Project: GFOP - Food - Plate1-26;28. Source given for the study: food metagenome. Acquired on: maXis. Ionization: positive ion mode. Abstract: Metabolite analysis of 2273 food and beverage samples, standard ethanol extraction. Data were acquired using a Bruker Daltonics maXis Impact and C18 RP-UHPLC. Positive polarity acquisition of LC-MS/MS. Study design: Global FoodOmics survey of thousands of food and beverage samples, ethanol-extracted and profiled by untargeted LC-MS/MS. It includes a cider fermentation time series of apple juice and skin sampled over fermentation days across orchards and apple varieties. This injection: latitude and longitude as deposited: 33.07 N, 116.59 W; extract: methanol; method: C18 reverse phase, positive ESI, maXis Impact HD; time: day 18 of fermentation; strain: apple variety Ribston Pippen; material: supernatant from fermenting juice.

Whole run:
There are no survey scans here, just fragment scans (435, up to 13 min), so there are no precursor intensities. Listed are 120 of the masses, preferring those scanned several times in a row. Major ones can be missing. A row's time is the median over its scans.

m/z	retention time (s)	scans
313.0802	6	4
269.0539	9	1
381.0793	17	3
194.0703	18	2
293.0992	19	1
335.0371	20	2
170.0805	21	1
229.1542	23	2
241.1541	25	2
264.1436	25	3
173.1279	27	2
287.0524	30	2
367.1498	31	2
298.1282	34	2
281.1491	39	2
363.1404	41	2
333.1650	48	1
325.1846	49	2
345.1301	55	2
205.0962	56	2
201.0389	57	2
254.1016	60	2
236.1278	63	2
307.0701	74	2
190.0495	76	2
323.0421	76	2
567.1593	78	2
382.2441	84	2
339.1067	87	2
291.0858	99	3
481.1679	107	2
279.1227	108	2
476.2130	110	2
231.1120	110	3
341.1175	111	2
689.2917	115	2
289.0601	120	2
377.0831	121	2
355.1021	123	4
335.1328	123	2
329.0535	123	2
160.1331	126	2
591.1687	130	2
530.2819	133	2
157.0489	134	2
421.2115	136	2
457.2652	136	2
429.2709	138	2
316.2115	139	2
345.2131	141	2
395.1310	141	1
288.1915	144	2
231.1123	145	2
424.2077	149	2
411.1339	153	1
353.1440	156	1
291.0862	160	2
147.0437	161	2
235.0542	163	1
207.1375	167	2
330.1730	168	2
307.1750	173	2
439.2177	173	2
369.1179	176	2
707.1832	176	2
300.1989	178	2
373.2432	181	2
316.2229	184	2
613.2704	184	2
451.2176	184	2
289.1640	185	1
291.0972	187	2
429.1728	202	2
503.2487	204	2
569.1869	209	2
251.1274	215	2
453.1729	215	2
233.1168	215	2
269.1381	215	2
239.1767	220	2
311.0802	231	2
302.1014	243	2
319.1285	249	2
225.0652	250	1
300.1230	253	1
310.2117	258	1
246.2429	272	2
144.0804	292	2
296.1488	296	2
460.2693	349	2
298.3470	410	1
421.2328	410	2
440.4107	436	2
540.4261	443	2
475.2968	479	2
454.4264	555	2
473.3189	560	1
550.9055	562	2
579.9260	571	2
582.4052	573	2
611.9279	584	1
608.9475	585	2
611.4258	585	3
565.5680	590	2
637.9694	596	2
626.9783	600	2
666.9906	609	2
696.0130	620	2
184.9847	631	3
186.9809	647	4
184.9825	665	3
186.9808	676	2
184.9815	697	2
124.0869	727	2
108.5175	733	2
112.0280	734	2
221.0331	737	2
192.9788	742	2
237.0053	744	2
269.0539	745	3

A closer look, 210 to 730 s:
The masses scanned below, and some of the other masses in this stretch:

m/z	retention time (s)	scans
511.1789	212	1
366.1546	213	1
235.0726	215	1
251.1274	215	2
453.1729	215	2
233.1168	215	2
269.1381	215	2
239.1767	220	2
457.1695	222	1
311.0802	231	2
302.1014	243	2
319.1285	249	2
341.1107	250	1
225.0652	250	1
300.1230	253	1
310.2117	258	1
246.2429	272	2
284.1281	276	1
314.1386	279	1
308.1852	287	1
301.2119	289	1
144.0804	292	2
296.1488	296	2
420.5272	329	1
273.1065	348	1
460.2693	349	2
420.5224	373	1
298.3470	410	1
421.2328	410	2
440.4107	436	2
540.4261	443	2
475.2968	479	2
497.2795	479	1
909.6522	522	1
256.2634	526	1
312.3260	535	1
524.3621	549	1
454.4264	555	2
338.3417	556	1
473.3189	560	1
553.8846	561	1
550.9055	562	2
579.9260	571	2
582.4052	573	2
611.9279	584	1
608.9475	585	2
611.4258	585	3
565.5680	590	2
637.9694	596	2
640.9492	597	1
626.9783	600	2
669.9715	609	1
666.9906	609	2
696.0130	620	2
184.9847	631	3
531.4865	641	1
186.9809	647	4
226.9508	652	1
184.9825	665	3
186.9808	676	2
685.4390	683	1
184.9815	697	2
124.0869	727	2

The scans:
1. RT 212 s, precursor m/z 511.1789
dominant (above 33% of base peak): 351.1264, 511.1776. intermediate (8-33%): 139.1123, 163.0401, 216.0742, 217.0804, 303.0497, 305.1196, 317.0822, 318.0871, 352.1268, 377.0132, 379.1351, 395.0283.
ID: Losses from the precursor: C5H8O4 to 379.1351. Low-mass fragments fit 139.1123 C9H15O+. No formula scored well. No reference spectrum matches.

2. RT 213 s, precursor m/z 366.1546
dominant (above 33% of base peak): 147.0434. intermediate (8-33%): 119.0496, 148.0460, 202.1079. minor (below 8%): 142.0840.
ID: Ion C18H24NO7+, likely [M+H]+ of C18H23NO7; structure open. Likely class: Cinnamic acids and derivatives.
Chance of each structure for C18H23NO7 [M+H]+:
- CC(C)(COC(=O)C=Cc1ccc(O)cc1)C(O)C(=O)NCCC(=O)O (in silico), p=13%
- none of these, p=87%
Peak formulas, by exact mass:
- 119.0496 C8H7O+
- 147.0434 C9H7O2+
- 202.1079 C9H16NO4+

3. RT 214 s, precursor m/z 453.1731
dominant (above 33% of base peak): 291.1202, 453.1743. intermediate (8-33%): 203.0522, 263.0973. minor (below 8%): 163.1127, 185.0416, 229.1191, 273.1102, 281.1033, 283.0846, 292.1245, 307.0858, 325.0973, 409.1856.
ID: Ion C20H30NaO10+, likely [M+Na]+ of C20H30O10; structure open.
Peak formulas, by exact mass:
- 185.0416 C6H10NaO5+
- 203.0522 C6H12NaO6+
- 229.1191 C13H18NaO2+
- 273.1102 C14H18NaO4+
- 291.1202 C14H20NaO5+
- 453.1743 C20H30NaO10+ precursor

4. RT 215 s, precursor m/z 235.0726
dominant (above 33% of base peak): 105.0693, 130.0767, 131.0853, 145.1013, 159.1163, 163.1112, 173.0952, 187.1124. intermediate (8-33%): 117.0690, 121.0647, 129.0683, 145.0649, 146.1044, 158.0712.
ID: Low-mass fragments fit 131.0853 C10H11+, 117.0690 C9H9+, 105.0693 C8H9+. No formula scored well. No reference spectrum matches.

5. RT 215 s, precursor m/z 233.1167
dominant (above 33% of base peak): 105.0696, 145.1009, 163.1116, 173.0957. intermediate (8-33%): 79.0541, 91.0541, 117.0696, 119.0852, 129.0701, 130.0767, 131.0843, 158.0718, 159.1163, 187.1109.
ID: Ion C14H17O3+, likely [M+H]+ of C14H16O3; structure open.
Peak formulas, by exact mass:
- 79.0541 C6H7+
- 91.0541 C7H7+
- 105.0696 C8H9+
- 117.0696 C9H9+
- 119.0852 C9H11+
- 129.0701 C10H9+
- 130.0767 C10H10+•
- 131.0843 C10H11+
- 145.1009 C11H13+
- 158.0718 C11H10O+•
- 159.1163 C12H15+
- 163.1116 C11H15O+
- 173.0957 C12H13O+
- 187.1109 C13H15O+

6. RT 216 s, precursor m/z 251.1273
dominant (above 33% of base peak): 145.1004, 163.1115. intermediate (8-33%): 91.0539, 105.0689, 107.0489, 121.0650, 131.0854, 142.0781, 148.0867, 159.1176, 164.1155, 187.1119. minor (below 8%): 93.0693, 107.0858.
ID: Ion C14H19O4+, likely [M+H]+ of C14H18O4; structure open.
Peak formulas, by exact mass:
- 91.0539 C7H7+
- 93.0693 C7H9+
- 105.0689 C8H9+
- 107.0489 C7H7O+
- 107.0858 C8H11+
- 121.0650 C8H9O+
- 131.0854 C10H11+
- 142.0781 C11H10+•
- 145.1004 C11H13+
- 163.1115 C11H15O+
- 187.1119 C13H15O+

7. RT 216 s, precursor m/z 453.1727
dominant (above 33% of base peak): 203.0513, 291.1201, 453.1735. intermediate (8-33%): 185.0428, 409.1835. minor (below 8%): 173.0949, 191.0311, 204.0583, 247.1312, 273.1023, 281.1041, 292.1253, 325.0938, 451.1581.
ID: Ion C20H30NaO10+, likely [M+Na]+ of C20H30O10; structure open. A better scan would help confirm this.
Peak formulas, by exact mass:
- 173.0949 C12H13O+
- 191.0311 C8H8NaO4+
- 203.0513 C6H12NaO6+
- 291.1201 C14H20NaO5+
- 409.1835 C19H30NaO8+
- 453.1735 C20H30NaO10+ precursor

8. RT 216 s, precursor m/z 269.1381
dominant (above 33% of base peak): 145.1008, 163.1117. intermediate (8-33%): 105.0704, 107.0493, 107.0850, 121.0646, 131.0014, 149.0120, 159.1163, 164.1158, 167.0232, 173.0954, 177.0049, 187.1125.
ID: Ion C14H21O5+, likely [M+H]+ of C14H20O5; structure open.
Peak formulas, by exact mass:
- 105.0704 C8H9+
- 107.0493 C7H7O+
- 107.0850 C8H11+
- 121.0646 C8H9O+
- 145.1008 C11H13+
- 159.1163 C12H15+
- 163.1117 C11H15O+
- 173.0954 C12H13O+
- 187.1125 C13H15O+

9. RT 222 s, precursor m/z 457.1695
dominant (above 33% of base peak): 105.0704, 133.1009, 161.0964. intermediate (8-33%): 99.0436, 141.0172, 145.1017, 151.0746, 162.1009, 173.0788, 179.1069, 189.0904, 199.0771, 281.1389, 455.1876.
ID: The ion is C21H29O11+.
Peak formulas, by exact mass:
- 99.0436 C5H7O2+
- 105.0704 C8H9+
- 133.1009 C10H13+
- 141.0172 C6H5O4+
- 145.1017 C11H13+
- 151.0746 C9H11O2+
- 161.0964 C11H13O+
- 179.1069 C11H15O2+
- 189.0904 C12H13O2+
- 281.1389 C15H21O5+

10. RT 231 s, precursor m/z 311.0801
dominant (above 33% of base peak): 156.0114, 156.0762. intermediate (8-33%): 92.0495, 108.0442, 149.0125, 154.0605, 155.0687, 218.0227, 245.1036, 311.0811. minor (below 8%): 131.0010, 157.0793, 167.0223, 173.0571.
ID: Likely Sulfadimethoxine, COc1cc(NS(=O)(=O)c2ccc(N)cc2)nc(OC)n1 (C12H14N4O4S, [M+H]+). Likely class: Benzene and substituted derivatives.
Chance of each structure for C12H14N4O4S [M+H]+:
- Sulfadimethoxine, COc1cc(NS(=O)(=O)c2ccc(N)cc2)nc(OC)n1, p=78%
- sulphamoprine, COc1cc(OC)nc(NS(=O)(=O)c2ccc(N)cc2)n1, p=9%
- Sulfadoxine, COc1ncnc(NS(=O)(=O)c2ccc(N)cc2)c1OC, p=5%
- none of these, p=8%
Peak formulas, by exact mass:
- 92.0495 C6H6N+
- 108.0442 C6H6NO+
- 154.0605 C6H8N3O2+
- 156.0114 C6H6NO2S+
- 156.0762 C6H10N3O2+
- 218.0227 C6H8N3O4S+
- 245.1036 C12H13N4O2+
- 311.0811 C12H15N4O4S+ precursor

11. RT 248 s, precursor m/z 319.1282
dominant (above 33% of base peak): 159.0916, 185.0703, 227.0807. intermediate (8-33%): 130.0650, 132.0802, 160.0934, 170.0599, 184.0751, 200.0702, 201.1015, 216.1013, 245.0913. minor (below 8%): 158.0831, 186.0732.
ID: Ion C16H19N2O5+, likely [M+H]+ of C16H18N2O5; structure open. Likely class: Carboxylic acids and derivatives.
Chance of each structure for C16H18N2O5 [M+H]+:
- CCOC(=O)C(Cc1c[nH]c2ccccc12)NC(=O)CC(=O)O (in silico), p=19%
- none of these, p=81%
Peak formulas, by exact mass:
- 130.0650 C9H8N+
- 132.0802 C9H10N+
- 159.0916 C10H11N2+
- 170.0599 C11H8NO+
- 184.0751 C12H10NO+
- 185.0703 C11H9N2O+
- 200.0702 C12H10NO2+
- 201.1015 C12H13N2O+
- 216.1013 C13H14NO2+
- 227.0807 C13H11N2O2+
- 245.0913 C13H13N2O3+

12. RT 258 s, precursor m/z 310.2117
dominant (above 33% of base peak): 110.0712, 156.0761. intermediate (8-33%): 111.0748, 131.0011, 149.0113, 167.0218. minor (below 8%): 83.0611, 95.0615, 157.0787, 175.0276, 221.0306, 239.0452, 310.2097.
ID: Level 2: C10:0 N-Acyl Histidine | C16H27N3O3 | [M+H]+ | CCCCCCCCCC(=O)NC(Cc1c[nH]cn1)C(=O)O.
Peak formulas, by exact mass:
- 110.0712 C5H8N3+ histidine immonium
- 156.0761 C6H10N3O2+
- 310.2097 C16H28N3O3+ precursor

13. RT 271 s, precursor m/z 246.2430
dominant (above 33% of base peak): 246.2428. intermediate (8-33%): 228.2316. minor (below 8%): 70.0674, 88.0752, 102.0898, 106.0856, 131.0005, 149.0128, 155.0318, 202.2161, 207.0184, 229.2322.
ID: The ion is C14H32NO2+. A better scan would help confirm this.
Peak formulas, by exact mass:
- 88.0752 C4H10NO+
- 106.0856 C4H12NO2+
- 202.2161 C12H28NO+
- 228.2316 C14H30NO+
- 246.2428 C14H32NO2+ precursor

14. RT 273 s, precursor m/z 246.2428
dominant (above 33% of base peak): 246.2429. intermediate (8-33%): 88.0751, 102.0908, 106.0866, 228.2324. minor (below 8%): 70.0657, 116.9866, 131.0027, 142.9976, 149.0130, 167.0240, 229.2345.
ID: The ion is C14H32NO2+.
Peak formulas, by exact mass:
- 228.2324 C14H30NO+
- 246.2429 C14H32NO2+ precursor

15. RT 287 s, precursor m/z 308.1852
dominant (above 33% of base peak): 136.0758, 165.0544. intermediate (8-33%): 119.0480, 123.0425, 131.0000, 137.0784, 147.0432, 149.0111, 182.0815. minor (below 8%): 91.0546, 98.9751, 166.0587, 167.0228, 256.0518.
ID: C17H25NO4, seen as [M+H]+. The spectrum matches Tyr-C8:0, CCCCCCCC(=O)NC(Cc1ccc(O)cc1)C(=O)O (MSI level 2). Belongs to Organic acids and derivatives > Carboxylic acids and derivatives.
Peak formulas, by exact mass:
- 91.0546 C7H7+ benzyl/tropylium
- 119.0480 C8H7O+
- 136.0758 C8H10NO+ tyrosine immonium
- 147.0432 C9H7O2+
- 165.0544 C9H9O3+
- 182.0815 C9H12NO3+

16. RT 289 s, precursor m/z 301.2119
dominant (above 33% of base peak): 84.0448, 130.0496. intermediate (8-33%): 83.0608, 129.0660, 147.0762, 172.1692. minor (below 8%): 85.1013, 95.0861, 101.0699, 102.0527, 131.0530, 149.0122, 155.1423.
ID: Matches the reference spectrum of Gln-C10:0. Formula C15H28N2O4, ion [M+H]+, structure CCCCCCCCCC(=O)NC(CCC(N)=O)C(=O)O.
Peak formulas, by exact mass:
- 83.0608 C4H7N2+
- 84.0448 C4H6NO+
- 85.1013 C6H13+
- 95.0861 C7H11+
- 101.0699 C4H9N2O+
- 129.0660 C5H9N2O2+
- 130.0496 C5H8NO3+
- 147.0762 C5H11N2O3+
- 155.1423 C10H19O+
- 172.1692 C10H22NO+

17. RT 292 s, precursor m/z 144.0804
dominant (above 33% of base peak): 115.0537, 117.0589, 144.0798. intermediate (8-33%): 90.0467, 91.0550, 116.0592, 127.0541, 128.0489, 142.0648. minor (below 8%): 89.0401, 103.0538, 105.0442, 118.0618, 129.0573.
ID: The ion is C10H10N+. Likely class: Indoles and derivatives.
Peak formulas, by exact mass:
- 90.0467 C7H6+•
- 91.0550 C7H7+
- 103.0538 C8H7+
- 115.0537 C9H7+
- 127.0541 C10H7+
- 128.0489 C9H6N+
- 144.0798 C10H10N+ precursor

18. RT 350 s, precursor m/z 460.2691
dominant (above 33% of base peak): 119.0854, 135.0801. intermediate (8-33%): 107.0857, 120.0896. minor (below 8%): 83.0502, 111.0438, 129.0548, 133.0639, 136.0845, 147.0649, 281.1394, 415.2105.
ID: Low-mass fragments fit 129.0548 C6H9O3+, 119.0854 C9H11+, 107.0857 C8H11+. No formula scored well. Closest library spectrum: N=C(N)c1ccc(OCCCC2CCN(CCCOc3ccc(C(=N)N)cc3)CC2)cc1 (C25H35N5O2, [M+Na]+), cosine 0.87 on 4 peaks; too weak to name it.

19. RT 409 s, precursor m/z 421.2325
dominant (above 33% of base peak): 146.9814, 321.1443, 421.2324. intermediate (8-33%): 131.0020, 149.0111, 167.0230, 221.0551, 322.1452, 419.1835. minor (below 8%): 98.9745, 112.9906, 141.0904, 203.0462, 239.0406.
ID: Level 3: C18H39O7P | [M+Na]+ | Tri(butoxyethyl)phosphate or isomer | CCCCOCCOP(=O)(OCCOCCCC)OCCOCCCC. Compound class: Organic acids and derivatives > Organic phosphoric acids and derivatives.
Peak formulas, by exact mass:
- 141.0904 C8H13O2+
- 146.9814 C2H5NaO4P+
- 221.0551 C6H15NaO5P+
- 321.1443 C12H27NaO6P+
- 421.2324 C18H39NaO7P+ precursor

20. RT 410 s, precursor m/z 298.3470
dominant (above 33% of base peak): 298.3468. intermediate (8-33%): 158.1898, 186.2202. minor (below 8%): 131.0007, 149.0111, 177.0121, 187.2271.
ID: The ion is C20H44N+. Likely class: Organonitrogen compounds.
Peak formulas, by exact mass:
- 158.1898 C10H24N+
- 186.2202 C12H28N+
- 298.3468 C20H44N+ precursor

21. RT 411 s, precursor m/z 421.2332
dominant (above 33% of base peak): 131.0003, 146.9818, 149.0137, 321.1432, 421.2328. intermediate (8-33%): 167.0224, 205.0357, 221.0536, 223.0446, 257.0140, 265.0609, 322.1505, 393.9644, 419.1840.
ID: Ion C18H39NaO7P+, likely [M+Na]+ of C18H39O7P; structure open. Likely class: Organic phosphoric acids and derivatives. A better scan would help confirm this.
Chance of each structure for C18H39O7P [M+Na]+:
- Tri(butoxyethyl)phosphate, CCCCOCCOP(=O)(OCCOCCCC)OCCOCCCC, p=16%
- none of these, p=84%
Peak formulas, by exact mass:
- 146.9818 C2H5NaO4P+
- 221.0536 C6H15NaO5P+
- 321.1432 C12H27NaO6P+
- 421.2328 C18H39NaO7P+ precursor

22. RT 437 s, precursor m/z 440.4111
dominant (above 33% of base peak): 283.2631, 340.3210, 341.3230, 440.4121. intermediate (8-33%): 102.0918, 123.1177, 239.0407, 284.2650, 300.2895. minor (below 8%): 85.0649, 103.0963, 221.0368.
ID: Ion C27H54NO3+, likely [M+H]+ of C27H53NO3; structure open. Likely class: Fatty Acyls.
Chance of each structure for C27H53NO3 [M+H]+:
- CCCCCCCCCCCCCCCC(=O)OCCN1C(C)(C)CC(O)CC1(C)C (in silico), p=21%
- none of these, p=79%
Peak formulas, by exact mass:
- 85.0649 C5H9O+
- 102.0918 C5H12NO+
- 283.2631 C18H35O2+
- 300.2895 C18H38NO2+
- 340.3210 C21H42NO2+
- 440.4121 C27H54NO3+ precursor

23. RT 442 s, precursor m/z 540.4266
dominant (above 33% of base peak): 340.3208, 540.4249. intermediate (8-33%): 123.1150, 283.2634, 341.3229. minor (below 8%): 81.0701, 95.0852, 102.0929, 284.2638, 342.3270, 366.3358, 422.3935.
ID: Ion C31H58NO6+, likely [M+H]+ of C31H57NO6; structure open. Likely class: Fatty Acyls.
Chance of each structure for C31H57NO6 [M+H]+:
- CCCCCCCCCCCCCCCC(=O)OCCN1C(C)(C)CC(OC(=O)CCC(=O)O)CC1(C)C (in silico), p=23%
- none of these, p=77%
Peak formulas, by exact mass:
- 283.2634 C18H35O2+
- 340.3208 C21H42NO2+
- 366.3358 C23H44NO2+
- 540.4249 C31H58NO6+ precursor

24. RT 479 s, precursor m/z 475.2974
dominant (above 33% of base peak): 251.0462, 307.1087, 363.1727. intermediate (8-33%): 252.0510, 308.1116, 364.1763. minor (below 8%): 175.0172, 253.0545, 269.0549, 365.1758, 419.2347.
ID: Ion C28H44O4P+, likely [M+H]+ of C28H43O4P; structure open. Likely class: Organic phosphoric acids and derivatives.
Peak formulas, by exact mass:
- 251.0462 C12H12O4P+
- 307.1087 C16H20O4P+
- 363.1727 C20H28O4P+
- 419.2347 C24H36O4P+

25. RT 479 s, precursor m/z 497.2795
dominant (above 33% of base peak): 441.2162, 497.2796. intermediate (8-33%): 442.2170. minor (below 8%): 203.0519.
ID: Comes out with scan 24, and together they fit one molecule, C28H43O4P, as [M+H]+ there and [M+Na]+ here. [M+Na]+ of C28H43O4P; best candidate, uncertain: bis(2,4-ditert-butylphenyl) hydrogen phosphate, CC(C)(C)c1ccc(OP(=O)(O)Oc2ccc(C(C)(C)C)cc2C(C)(C)C)c(C(C)(C)C)c1. Likely class: Organic phosphoric acids and derivatives. Another ion of the same compound would help confirm this.
Peak formulas, by exact mass:
- 441.2162 C24H35NaO4P+
- 497.2796 C28H43NaO4P+ precursor

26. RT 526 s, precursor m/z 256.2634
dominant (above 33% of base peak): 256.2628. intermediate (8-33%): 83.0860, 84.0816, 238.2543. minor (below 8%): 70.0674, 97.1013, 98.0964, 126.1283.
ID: Ion C16H34NO+, likely [M+H]+ of C16H33NO; structure open.
Peak formulas, by exact mass:
- 83.0860 C6H11+
- 84.0816 C5H10N+
- 97.1013 C7H13+
- 98.0964 C6H12N+
- 126.1283 C8H16N+
- 256.2628 C16H34NO+ precursor

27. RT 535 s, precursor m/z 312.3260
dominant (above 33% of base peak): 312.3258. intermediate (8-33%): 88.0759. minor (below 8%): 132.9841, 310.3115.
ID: The ion is C20H42NO+.
Peak formulas, by exact mass:
- 88.0759 C4H10NO+
- 312.3258 C20H42NO+ precursor

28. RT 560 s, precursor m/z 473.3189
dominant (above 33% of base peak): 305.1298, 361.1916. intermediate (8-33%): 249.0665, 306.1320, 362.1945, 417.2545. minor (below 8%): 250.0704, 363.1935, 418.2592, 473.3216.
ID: Ion C29H46O3P+, likely [M+H]+ of C29H45O3P; structure open. Likely class: Benzene and substituted derivatives.
Chance of each structure for C29H45O3P [M+H]+:
- CC(C)(C)c1ccc(OP(C)(=O)Oc2ccc(C(C)(C)C)cc2C(C)(C)C)c(C(C)(C)C)c1, p=25%
- bis(2,4-ditert-butylphenyl) methyl phosphite, COP(Oc1ccc(C(C)(C)C)cc1C(C)(C)C)Oc1ccc(C(C)(C)C)cc1C(C)(C)C, p=14%
- Cc1cc(C(C)(C)C)c(OP(O)Oc2ccc(C(C)(C)C)cc2C(C)(C)C)c(C(C)(C)C)c1, p=11%
- none of these, p=50%
Peak formulas, by exact mass:
- 249.0665 C13H14O3P+
- 305.1298 C17H22O3P+
- 361.1916 C21H30O3P+
- 417.2545 C25H38O3P+
- 473.3216 C29H46O3P+ precursor

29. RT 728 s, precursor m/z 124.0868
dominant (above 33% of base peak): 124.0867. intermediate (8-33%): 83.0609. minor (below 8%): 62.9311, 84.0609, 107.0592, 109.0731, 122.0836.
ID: The ion is C6H10N3+. Likely class: Diazines.
Peak formulas, by exact mass:
- 83.0609 C4H7N2+
- 107.0592 C6H7N2+

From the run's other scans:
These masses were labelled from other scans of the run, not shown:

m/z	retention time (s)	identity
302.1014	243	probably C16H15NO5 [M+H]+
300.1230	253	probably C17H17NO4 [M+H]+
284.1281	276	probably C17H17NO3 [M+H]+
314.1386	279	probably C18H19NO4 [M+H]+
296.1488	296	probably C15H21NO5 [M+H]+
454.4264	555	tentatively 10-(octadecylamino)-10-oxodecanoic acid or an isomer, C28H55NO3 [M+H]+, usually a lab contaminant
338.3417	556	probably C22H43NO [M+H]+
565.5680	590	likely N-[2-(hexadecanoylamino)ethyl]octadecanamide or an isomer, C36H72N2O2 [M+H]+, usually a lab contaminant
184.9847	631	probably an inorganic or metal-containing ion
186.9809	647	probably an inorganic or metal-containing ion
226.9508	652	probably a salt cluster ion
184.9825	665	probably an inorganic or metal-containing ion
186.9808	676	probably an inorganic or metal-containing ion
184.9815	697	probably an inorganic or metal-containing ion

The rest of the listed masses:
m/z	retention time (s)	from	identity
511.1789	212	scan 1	unlabelled
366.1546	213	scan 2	probably C18H23NO7 [M+H]+
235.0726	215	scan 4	unlabelled
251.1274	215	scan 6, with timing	probably [M+H-H2O]+ of the molecule that gives 269.1381 (C14H20O5)
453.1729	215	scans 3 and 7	probably C20H30O10 [M+Na]+
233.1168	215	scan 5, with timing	probably [M+H-2H2O]+ of the molecule that gives 269.1381 (C14H20O5)
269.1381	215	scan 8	probably C14H20O5 [M+H]+
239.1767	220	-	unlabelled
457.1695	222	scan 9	C21H29O11+
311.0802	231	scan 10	likely Sulfadimethoxine, C12H14N4O4S [M+H]+, often an added standard
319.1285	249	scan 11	probably C16H18N2O5 [M+H]+
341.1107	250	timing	probably [M+Na]+ of the molecule that gives 319.1285 (C16H18N2O5)
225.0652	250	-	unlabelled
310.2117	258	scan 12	putatively C10:0 N-Acyl Histidine, C16H27N3O3 [M+H]+
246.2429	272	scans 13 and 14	probably C14H32NO2+
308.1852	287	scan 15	putatively Tyr-C8:0, C17H25NO4 [M+H]+
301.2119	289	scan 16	putatively Gln-C10:0, C15H28N2O4 [M+H]+
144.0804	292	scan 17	C10H10N+
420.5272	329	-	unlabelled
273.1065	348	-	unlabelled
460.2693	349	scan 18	unlabelled
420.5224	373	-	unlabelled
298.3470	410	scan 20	C20H44N+
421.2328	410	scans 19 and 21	tentatively Tri(butoxyethyl)phosphate or an isomer, C18H39O7P [M+Na]+, usually a lab contaminant
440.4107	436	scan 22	probably C27H53NO3 [M+H]+
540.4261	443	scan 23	probably C31H57NO6 [M+H]+
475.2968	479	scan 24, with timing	probably [M+H]+ of the molecule that gives 497.2795 (C28H43O4P), usually a lab contaminant
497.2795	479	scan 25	tentatively bis(2,4-ditert-butylphenyl) hydrogen phosphate, C28H43O4P [M+Na]+, usually a lab contaminant
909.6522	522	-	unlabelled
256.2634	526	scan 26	probably C16H33NO [M+H]+
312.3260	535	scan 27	C20H42NO+
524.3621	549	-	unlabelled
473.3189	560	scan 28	probably C29H45O3P [M+H]+
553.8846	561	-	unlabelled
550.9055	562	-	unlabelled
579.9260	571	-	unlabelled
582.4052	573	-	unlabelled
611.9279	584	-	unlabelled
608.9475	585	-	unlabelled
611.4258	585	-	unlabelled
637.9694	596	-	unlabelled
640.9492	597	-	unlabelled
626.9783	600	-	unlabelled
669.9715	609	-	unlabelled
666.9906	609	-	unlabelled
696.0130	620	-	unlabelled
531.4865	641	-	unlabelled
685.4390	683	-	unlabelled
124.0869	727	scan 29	C6H10N3+

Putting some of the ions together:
- At 215 s, 3 masses probably come from one molecule, C14H20O5: 269.1381 [M+H]+, 251.1274 [M+H-H2O]+ and 233.1168 [M+H-2H2O]+.
- At 249 s, 2 masses probably come from one molecule, C16H18N2O5: 319.1285 [M+H]+ and 341.1107 [M+Na]+.
- At 479 s, 2 masses probably come from one molecule, tentatively bis(2,4-ditert-butylphenyl) hydrogen phosphate (C28H43O4P), usually a lab contaminant: 497.2795 [M+Na]+ and 475.2968 [M+H]+.